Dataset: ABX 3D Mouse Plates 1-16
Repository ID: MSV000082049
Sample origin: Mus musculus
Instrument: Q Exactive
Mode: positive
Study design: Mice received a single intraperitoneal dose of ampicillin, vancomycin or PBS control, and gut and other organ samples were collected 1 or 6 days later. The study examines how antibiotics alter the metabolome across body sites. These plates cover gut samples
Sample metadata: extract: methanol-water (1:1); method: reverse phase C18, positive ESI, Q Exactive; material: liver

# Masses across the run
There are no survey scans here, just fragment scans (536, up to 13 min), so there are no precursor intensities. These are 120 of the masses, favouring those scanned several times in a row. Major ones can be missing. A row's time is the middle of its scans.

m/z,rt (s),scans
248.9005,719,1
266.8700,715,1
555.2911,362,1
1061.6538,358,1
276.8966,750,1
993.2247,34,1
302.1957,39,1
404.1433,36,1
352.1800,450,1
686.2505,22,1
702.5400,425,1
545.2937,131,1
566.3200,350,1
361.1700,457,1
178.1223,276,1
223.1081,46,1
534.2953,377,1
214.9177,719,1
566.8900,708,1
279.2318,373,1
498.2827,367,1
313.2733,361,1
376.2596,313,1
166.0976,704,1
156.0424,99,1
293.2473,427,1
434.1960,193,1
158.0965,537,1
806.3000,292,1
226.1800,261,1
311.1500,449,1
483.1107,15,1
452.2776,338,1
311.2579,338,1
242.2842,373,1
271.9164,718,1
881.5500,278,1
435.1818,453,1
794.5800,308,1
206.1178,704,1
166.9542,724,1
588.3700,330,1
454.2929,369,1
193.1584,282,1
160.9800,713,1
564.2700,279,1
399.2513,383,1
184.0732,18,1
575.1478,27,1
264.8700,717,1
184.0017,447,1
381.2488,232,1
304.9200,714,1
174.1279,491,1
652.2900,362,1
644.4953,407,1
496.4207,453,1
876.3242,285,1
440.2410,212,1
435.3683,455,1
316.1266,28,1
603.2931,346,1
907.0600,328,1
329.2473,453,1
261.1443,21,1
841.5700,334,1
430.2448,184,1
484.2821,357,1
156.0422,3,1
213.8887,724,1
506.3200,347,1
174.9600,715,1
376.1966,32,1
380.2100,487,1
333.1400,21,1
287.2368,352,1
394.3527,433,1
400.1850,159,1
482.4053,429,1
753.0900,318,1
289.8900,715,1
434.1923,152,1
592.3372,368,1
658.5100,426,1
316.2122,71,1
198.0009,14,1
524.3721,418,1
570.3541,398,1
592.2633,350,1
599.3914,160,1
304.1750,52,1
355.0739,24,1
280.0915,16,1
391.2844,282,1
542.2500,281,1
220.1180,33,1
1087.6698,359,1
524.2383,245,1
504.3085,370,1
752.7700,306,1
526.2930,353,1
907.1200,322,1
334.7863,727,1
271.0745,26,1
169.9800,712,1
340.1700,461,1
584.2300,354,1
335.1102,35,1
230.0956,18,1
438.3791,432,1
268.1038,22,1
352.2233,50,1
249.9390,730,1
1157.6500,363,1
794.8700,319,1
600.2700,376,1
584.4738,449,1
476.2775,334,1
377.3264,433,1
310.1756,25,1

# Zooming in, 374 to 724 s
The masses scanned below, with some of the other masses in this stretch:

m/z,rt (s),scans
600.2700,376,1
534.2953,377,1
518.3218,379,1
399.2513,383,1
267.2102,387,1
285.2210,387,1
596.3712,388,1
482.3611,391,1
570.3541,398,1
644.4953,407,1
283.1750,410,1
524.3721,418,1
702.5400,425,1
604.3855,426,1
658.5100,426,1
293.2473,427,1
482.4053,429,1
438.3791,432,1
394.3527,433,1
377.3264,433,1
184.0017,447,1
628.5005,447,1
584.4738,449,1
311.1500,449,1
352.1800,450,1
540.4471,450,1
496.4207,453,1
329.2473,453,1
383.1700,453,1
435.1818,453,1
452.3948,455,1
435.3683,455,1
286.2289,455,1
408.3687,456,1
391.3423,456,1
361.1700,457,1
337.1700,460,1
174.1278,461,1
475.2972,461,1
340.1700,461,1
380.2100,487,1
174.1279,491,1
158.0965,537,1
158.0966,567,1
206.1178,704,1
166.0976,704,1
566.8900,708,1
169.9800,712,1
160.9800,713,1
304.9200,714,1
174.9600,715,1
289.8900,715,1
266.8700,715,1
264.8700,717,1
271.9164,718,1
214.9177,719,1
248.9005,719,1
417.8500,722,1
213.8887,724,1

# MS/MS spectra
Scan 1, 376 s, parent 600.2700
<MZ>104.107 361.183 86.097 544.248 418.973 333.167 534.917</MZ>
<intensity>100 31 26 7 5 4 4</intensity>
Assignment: Ranked ion formulas (unconfirmed): C30H44NNaO8P+, score 0.17. Low-mass fragments fit 104.107 C5H14NO+, 86.097 C5H12N+. Possible markers: 104.107 (choline), 86.097 (leucine or isoleucine immonium).

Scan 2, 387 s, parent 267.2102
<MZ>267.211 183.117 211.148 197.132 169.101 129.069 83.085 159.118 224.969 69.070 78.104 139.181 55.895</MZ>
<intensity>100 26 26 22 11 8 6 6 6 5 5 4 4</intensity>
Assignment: Ion formula C20H27+; adduct and structure open. (p = 0.99).
Fragment ions:
- m/z 69.070 C5H9+
- m/z 83.085 C6H11+
- m/z 129.069 C10H9+
- m/z 159.118 C12H15+
- m/z 169.101 C13H13+ (C7H14 lost)
- m/z 183.117 C14H15+ (C6H12 lost)
- m/z 197.132 C15H17+ (C5H10 lost)
- m/z 211.148 C16H19+ (C4H8 lost)
- m/z 267.211 C20H27+ (precursor)

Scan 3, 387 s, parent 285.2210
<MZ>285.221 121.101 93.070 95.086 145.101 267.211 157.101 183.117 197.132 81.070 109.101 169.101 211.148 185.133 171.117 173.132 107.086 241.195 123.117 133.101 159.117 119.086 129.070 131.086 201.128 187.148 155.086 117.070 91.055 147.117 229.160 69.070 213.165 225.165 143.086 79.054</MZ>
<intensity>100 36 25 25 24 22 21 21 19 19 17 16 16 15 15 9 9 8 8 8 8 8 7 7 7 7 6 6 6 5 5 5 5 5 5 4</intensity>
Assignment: Ion formula C20H29O+; adduct and structure open. (p = 1.00).
Fragment ions:
- m/z 69.070 C5H9+
- m/z 79.054 C6H7+
- m/z 81.070 C6H9+
- m/z 91.055 C7H7+
- m/z 93.070 C7H9+
- m/z 95.086 C7H11+
- m/z 107.086 C8H11+
- m/z 109.101 C8H13+
- m/z 117.070 C9H9+
- m/z 119.086 C9H11+
- m/z 121.101 C9H13+
- m/z 123.117 C9H15+
- m/z 129.070 C10H9+
- m/z 131.086 C10H11+
- m/z 133.101 C10H13+
- m/z 143.086 C11H11+
- m/z 145.101 C11H13+
- m/z 147.117 C11H15+
- m/z 155.086 C12H11+
- m/z 157.101 C12H13+
- m/z 159.117 C12H15+
- m/z 169.101 C13H13+
- m/z 171.117 C13H15+
- m/z 173.132 C13H17+
- m/z 183.117 C14H15+
- m/z 185.133 C14H17+
- m/z 187.148 C14H19+ (C6H10O lost)
- m/z 197.132 C15H17+ (C5H12O lost)
- m/z 201.128 C14H17O+ (C6H12 lost)
- m/z 211.148 C16H19+ (C4H10O lost)
- m/z 229.160 C16H21O+ (C4H8 lost)
- m/z 241.195 C18H25+ (C2H4O lost)
- m/z 267.211 C20H27+ (H2O lost)
- m/z 285.221 C20H29O+ (precursor)

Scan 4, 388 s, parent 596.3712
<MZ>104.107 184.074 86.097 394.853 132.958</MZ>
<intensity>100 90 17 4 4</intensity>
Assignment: lysophosphatidylcholine; LPC 24:6; C32H54NO7P; [M+H]+. Double-bond position and branching are not determined.
Fragment ions:
- m/z 86.097 C5H12N+
- m/z 104.107 C5H14NO+
- m/z 184.074 C5H15NO4P+

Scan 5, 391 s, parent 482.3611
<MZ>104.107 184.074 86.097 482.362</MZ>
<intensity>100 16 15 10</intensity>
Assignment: [M+H]+ of LPC O-16:0, C24H52NO6P; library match, given at the level the spectrum supports.
Fragment ions:
- m/z 86.097 C5H12N+
- m/z 104.107 C5H14NO+
- m/z 184.074 C5H15NO4P+
- m/z 482.362 C24H53NO6P+ (precursor)

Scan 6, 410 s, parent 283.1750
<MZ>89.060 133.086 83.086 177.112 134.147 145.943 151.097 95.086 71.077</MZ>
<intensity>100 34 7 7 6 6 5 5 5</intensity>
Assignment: Ion formula C12H27O7+; adduct and structure open. (p = 1.00). Class: Organooxygen compounds. May be an in-source fragment.
Fragment ions:
- m/z 83.086 C6H11+
- m/z 89.060 C4H9O2+
- m/z 95.086 C7H11+
- m/z 133.086 C6H13O3+
- m/z 151.097 C6H15O4+
- m/z 177.112 C8H17O4+

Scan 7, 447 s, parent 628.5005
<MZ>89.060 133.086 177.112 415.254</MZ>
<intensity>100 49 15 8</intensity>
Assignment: Tentatively CCCCCCCCCCCCCCOCCOCCOCCOCCOCCOCCOCCOCCOCCO or a related isomer (C32H66O10, [M+NH4]+). (p = 0.66).
Fragment ions:
- m/z 89.060 C4H9O2+
- m/z 133.086 C6H13O3+
- m/z 177.112 C8H17O4+
- m/z 415.254 C18H39O10+

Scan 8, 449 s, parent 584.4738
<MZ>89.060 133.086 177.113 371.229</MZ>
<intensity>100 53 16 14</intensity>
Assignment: Tentatively CCCCCCCCCCCCCCOCCOCCOCCOCCOCCOCCOCCOCCO or a related isomer (C30H62O9, [M+NH4]+). (p = 0.60).
Fragment ions:
- m/z 89.060 C4H9O2+
- m/z 133.086 C6H13O3+
- m/z 177.113 C8H17O4+
- m/z 371.229 C16H35O9+

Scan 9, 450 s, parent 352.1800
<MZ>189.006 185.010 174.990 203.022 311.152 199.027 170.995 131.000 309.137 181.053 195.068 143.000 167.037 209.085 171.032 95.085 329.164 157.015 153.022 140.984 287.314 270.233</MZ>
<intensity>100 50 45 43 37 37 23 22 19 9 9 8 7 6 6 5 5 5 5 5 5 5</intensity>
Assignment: Reads as metal adduct ion. (p = 0.76)

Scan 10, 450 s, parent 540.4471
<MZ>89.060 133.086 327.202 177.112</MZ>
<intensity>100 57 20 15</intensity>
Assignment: Tentatively CCCCCCCCCCCCCCOCCOCCOCCOCCOCCOCCOCCO or a related isomer (C28H58O8, [M+NH4]+). (p = 0.60).
Fragment ions:
- m/z 327.202 C14H31O8+

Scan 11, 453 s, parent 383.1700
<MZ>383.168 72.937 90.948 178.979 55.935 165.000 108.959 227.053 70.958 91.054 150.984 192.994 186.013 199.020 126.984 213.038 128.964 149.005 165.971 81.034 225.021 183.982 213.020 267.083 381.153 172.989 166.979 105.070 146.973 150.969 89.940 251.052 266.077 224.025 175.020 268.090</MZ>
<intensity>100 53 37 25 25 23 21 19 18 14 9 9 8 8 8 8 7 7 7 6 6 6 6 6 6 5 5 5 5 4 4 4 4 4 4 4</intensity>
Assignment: Reads as iron adduct ion (FeC13H33N3O6+). (p = 0.82)

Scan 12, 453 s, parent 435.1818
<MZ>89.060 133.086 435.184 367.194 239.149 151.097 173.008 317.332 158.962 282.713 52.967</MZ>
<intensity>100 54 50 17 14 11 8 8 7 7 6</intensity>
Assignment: Low-mass fragments fit 151.097 C6H15O4+, 133.086 C6H13O3+, 89.060 C4H9O2+. Possible markers: 133.086 (polyethylene glycol unit), 89.060 (polyethylene glycol unit).

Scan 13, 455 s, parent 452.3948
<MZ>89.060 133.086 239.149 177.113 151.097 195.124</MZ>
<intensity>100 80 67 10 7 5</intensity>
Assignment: Likely CCCCCCCCCCCCCCOCCOCCOCCOCCOCCO or a close isomer (C24H50O6, [M+NH4]+). (p = 0.75).
Fragment ions:
- m/z 151.097 C6H15O4+
- m/z 239.149 C10H23O6+

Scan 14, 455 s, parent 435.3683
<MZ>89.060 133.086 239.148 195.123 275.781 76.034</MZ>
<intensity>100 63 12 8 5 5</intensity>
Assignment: Elutes with scan 13, and the two masses fit one molecule, C24H50O6, as [M+NH4]+ there and [M+H]+ here. Tentatively CCCCCCCCCCCCCCOCCOCCOCCOCCOCCO or a related isomer (C24H50O6, [M+H]+). (p = 0.52).
Fragment ions:
- m/z 195.123 C8H19O5+
- m/z 239.148 C10H23O6+

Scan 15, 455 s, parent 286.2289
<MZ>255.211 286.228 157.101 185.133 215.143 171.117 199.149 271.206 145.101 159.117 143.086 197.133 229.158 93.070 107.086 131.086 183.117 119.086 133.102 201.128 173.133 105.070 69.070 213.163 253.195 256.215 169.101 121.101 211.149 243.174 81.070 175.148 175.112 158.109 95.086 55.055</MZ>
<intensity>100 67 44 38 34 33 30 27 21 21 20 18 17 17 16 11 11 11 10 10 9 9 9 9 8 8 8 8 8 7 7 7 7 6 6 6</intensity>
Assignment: Low-mass fragments fit 173.133 C13H17+, 171.117 C13H15+, 159.117 C12H15+, 157.101 C12H13+, 145.101 C11H13+, 143.086 C11H11+, 133.102 C10H13+, 131.086 C10H11+, 121.101 C9H13+, 119.086 C9H11+, 107.086 C8H11+, 105.070 C8H9+, 95.086 C7H11+, 93.070 C7H9+, 81.070 C6H9+, 69.070 C5H9+, 55.055 C4H7+.

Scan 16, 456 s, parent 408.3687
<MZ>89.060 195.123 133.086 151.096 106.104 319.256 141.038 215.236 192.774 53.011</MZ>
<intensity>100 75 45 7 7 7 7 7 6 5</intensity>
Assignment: Tentatively 2-[2-[2-(2-tetradecoxyethoxy)ethoxy]ethoxy]ethanol, CCCCCCCCCCCCCCOCCOCCOCCOCCO or a related isomer (C22H46O5, [M+NH4]+). (p = 0.63).
Fragment ions:
- m/z 151.096 C6H15O4+
- m/z 195.123 C8H19O5+

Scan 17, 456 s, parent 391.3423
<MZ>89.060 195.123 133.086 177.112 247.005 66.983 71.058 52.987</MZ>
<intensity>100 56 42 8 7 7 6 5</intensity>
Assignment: Comes out with scan 16, and together they fit one molecule, C22H46O5, as [M+NH4]+ there and [M+H]+ here. Likely 2-[2-[2-(2-tetradecoxyethoxy)ethoxy]ethoxy]ethanol, CCCCCCCCCCCCCCOCCOCCOCCOCCO or a close isomer (C22H46O5, [M+H]+). (p = 0.72).
Fragment ions:
- m/z 195.123 C8H19O5+

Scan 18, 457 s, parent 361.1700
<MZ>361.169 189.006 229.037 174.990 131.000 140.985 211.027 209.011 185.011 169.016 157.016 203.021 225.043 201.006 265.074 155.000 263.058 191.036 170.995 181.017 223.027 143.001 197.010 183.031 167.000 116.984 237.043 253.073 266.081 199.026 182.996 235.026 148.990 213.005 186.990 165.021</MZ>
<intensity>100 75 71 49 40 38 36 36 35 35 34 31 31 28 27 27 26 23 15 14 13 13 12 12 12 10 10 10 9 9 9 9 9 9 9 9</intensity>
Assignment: Reads as nickel adduct ion (NiC17H35O2S+). (p = 0.69)

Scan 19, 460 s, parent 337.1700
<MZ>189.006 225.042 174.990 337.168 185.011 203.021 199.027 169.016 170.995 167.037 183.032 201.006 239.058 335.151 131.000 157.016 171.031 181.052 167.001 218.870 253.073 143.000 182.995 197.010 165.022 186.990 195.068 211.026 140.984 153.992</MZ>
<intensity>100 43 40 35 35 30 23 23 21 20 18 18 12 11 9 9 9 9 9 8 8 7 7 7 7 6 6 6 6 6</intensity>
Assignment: Reads as nickel adduct ion (NiC15H35O2S+). (p = 0.66)

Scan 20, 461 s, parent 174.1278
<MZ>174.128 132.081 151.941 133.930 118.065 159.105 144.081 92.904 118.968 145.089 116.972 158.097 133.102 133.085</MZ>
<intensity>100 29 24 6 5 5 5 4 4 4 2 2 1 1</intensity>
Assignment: Likely 2,2,4-Trimethyl-1,2-dihydroquinoline, CC1=CC(C)(C)Nc2ccccc21 (C12H15N, [M+H]+). (p = 0.80).
Fragment ions:
- m/z 118.065 C8H8N+ (C4H8 lost)
- m/z 132.081 C9H10N+ (C3H6 lost)
- m/z 133.102 C10H13+ (C2H3N lost)
- m/z 144.081 C10H10N+ (C2H6 lost)
- m/z 145.089 C10H11N+•
- m/z 158.097 C11H12N+ (CH4 lost)
- m/z 159.105 C11H13N+•
- m/z 174.128 C12H16N+ (precursor)
Candidates for C12H15N [M+H]+, with the chance of each:
- 2,2,4-Trimethyl-1,2-dihydroquinoline, CC1=CC(C)(C)Nc2ccccc21, p=80%
- not listed, p=20%

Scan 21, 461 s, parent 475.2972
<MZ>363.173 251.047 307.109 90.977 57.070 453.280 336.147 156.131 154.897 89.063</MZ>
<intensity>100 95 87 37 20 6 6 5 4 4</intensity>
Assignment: Tentatively bis(2,4-ditert-butylphenyl) hydrogen phosphate, CC(C)(C)c1ccc(OP(=O)(O)Oc2ccc(C(C)(C)C)cc2C(C)(C)C)c(C(C)(C)C)c1 (C28H43O4P, [M+H]+). (p = 0.56).
Fragment ions:
- m/z 57.070 C4H9+
- m/z 251.047 C12H12O4P+
- m/z 307.109 C16H20O4P+
- m/z 363.173 C20H28O4P+
Candidates for C28H43O4P [M+H]+, with the chance of each:
- bis(2,4-ditert-butylphenyl) hydrogen phosphate, CC(C)(C)c1ccc(OP(=O)(O)Oc2ccc(C(C)(C)C)cc2C(C)(C)C)c(C(C)(C)C)c1, p=56%
- not listed, p=44%

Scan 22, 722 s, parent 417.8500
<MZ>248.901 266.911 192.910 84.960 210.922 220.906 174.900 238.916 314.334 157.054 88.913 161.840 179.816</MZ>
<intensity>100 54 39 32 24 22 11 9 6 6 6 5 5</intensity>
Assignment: Reads as inorganic or metal-containing ion. (p = 0.80)

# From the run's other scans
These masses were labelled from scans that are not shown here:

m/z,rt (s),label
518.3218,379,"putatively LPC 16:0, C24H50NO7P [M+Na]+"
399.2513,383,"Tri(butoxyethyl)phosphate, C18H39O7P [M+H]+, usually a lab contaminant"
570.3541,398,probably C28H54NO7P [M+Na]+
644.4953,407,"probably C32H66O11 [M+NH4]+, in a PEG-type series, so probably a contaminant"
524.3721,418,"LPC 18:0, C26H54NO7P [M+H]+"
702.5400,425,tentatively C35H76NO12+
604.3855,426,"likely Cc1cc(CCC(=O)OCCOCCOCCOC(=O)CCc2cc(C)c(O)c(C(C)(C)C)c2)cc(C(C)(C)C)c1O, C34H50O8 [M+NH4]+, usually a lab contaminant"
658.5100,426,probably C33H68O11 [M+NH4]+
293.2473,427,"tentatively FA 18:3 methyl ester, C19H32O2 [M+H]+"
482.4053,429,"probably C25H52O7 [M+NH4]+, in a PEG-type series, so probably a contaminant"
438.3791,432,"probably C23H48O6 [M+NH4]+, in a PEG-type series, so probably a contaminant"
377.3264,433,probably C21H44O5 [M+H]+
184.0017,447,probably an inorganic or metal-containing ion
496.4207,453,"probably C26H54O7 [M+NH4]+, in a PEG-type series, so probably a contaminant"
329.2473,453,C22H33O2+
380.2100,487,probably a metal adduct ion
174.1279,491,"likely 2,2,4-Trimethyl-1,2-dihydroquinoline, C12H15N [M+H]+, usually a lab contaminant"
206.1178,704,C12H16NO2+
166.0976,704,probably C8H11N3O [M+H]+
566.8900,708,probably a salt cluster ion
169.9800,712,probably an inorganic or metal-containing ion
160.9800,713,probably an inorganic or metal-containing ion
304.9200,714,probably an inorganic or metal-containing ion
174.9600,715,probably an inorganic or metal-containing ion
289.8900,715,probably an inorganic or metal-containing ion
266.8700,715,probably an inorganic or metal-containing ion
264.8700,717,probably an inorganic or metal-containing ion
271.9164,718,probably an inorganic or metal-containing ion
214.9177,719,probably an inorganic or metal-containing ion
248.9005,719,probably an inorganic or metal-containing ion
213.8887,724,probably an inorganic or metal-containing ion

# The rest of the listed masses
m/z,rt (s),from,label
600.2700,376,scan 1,not assigned
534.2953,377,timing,probably [M+K]+ of the molecule that gives 518.3218 (putatively LPC 16:0)
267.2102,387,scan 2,C20H27+
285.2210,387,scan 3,C20H29O+
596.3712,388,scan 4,"LPC 24:6, C32H54NO7P [M+H]+"
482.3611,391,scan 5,"putatively LPC O-16:0, C24H52NO6P [M+H]+"
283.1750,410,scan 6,C12H27O7+
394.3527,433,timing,probably [M+NH4]+ of the molecule that gives 377.3264 (C21H44O5)
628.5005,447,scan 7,"tentatively CCCCCCCCCCCCCCOCCOCCOCCOCCOCCOCCOCCOCCOCCO or an isomer, C32H66O10 [M+NH4]+, usually a lab contaminant"
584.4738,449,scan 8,"tentatively CCCCCCCCCCCCCCOCCOCCOCCOCCOCCOCCOCCOCCO or an isomer, C30H62O9 [M+NH4]+, usually a lab contaminant"
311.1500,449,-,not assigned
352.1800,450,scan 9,probably a metal adduct ion
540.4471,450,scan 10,"tentatively CCCCCCCCCCCCCCOCCOCCOCCOCCOCCOCCOCCO or an isomer, C28H58O8 [M+NH4]+, usually a lab contaminant"
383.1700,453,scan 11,probably an iron adduct ion
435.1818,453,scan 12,not assigned
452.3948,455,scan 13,"likely CCCCCCCCCCCCCCOCCOCCOCCOCCOCCO or an isomer, C24H50O6 [M+NH4]+, usually a lab contaminant"
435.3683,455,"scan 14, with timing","probably [M+H]+ of the molecule that gives 452.3948 (likely CCCCCCCCCCCCCCOCCOCCOCCOCCOCCO or an isomer), usually a lab contaminant"
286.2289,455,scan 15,not assigned
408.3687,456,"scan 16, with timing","probably [M+NH4]+ of the molecule that gives 391.3423 (C22H46O5), usually a lab contaminant"
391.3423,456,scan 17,"likely 2-[2-[2-(2-tetradecoxyethoxy)ethoxy]ethoxy]ethanol or an isomer, C22H46O5 [M+H]+, usually a lab contaminant"
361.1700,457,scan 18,probably a nickel adduct ion
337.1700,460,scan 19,probably a nickel adduct ion
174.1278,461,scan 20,"likely 2,2,4-Trimethyl-1,2-dihydroquinoline, C12H15N [M+H]+, usually a lab contaminant"
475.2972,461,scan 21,"tentatively bis(2,4-ditert-butylphenyl) hydrogen phosphate, C28H43O4P [M+H]+, usually a lab contaminant"
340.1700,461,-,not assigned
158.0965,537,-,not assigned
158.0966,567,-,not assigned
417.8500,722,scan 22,probably an inorganic or metal-containing ion

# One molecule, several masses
- At 379 s, 2 masses probably come from one molecule, putatively LPC 16:0 (C24H50NO7P): 518.3218 [M+Na]+ and 534.2953 [M+K]+.
- At 433 s, 2 masses probably come from one molecule, C21H44O5: 377.3264 [M+H]+ and 394.3527 [M+NH4]+.
- At 455 s, 2 masses probably come from one molecule, likely CCCCCCCCCCCCCCOCCOCCOCCOCCOCCO or an isomer (C24H50O6), usually a lab contaminant: 452.3948 [M+NH4]+ and 435.3683 [M+H]+.
- At 456 s, 2 masses probably come from one molecule, likely 2-[2-[2-(2-tetradecoxyethoxy)ethoxy]ethoxy]ethanol or an isomer (C22H46O5), usually a lab contaminant: 391.3423 [M+H]+ and 408.3687 [M+NH4]+.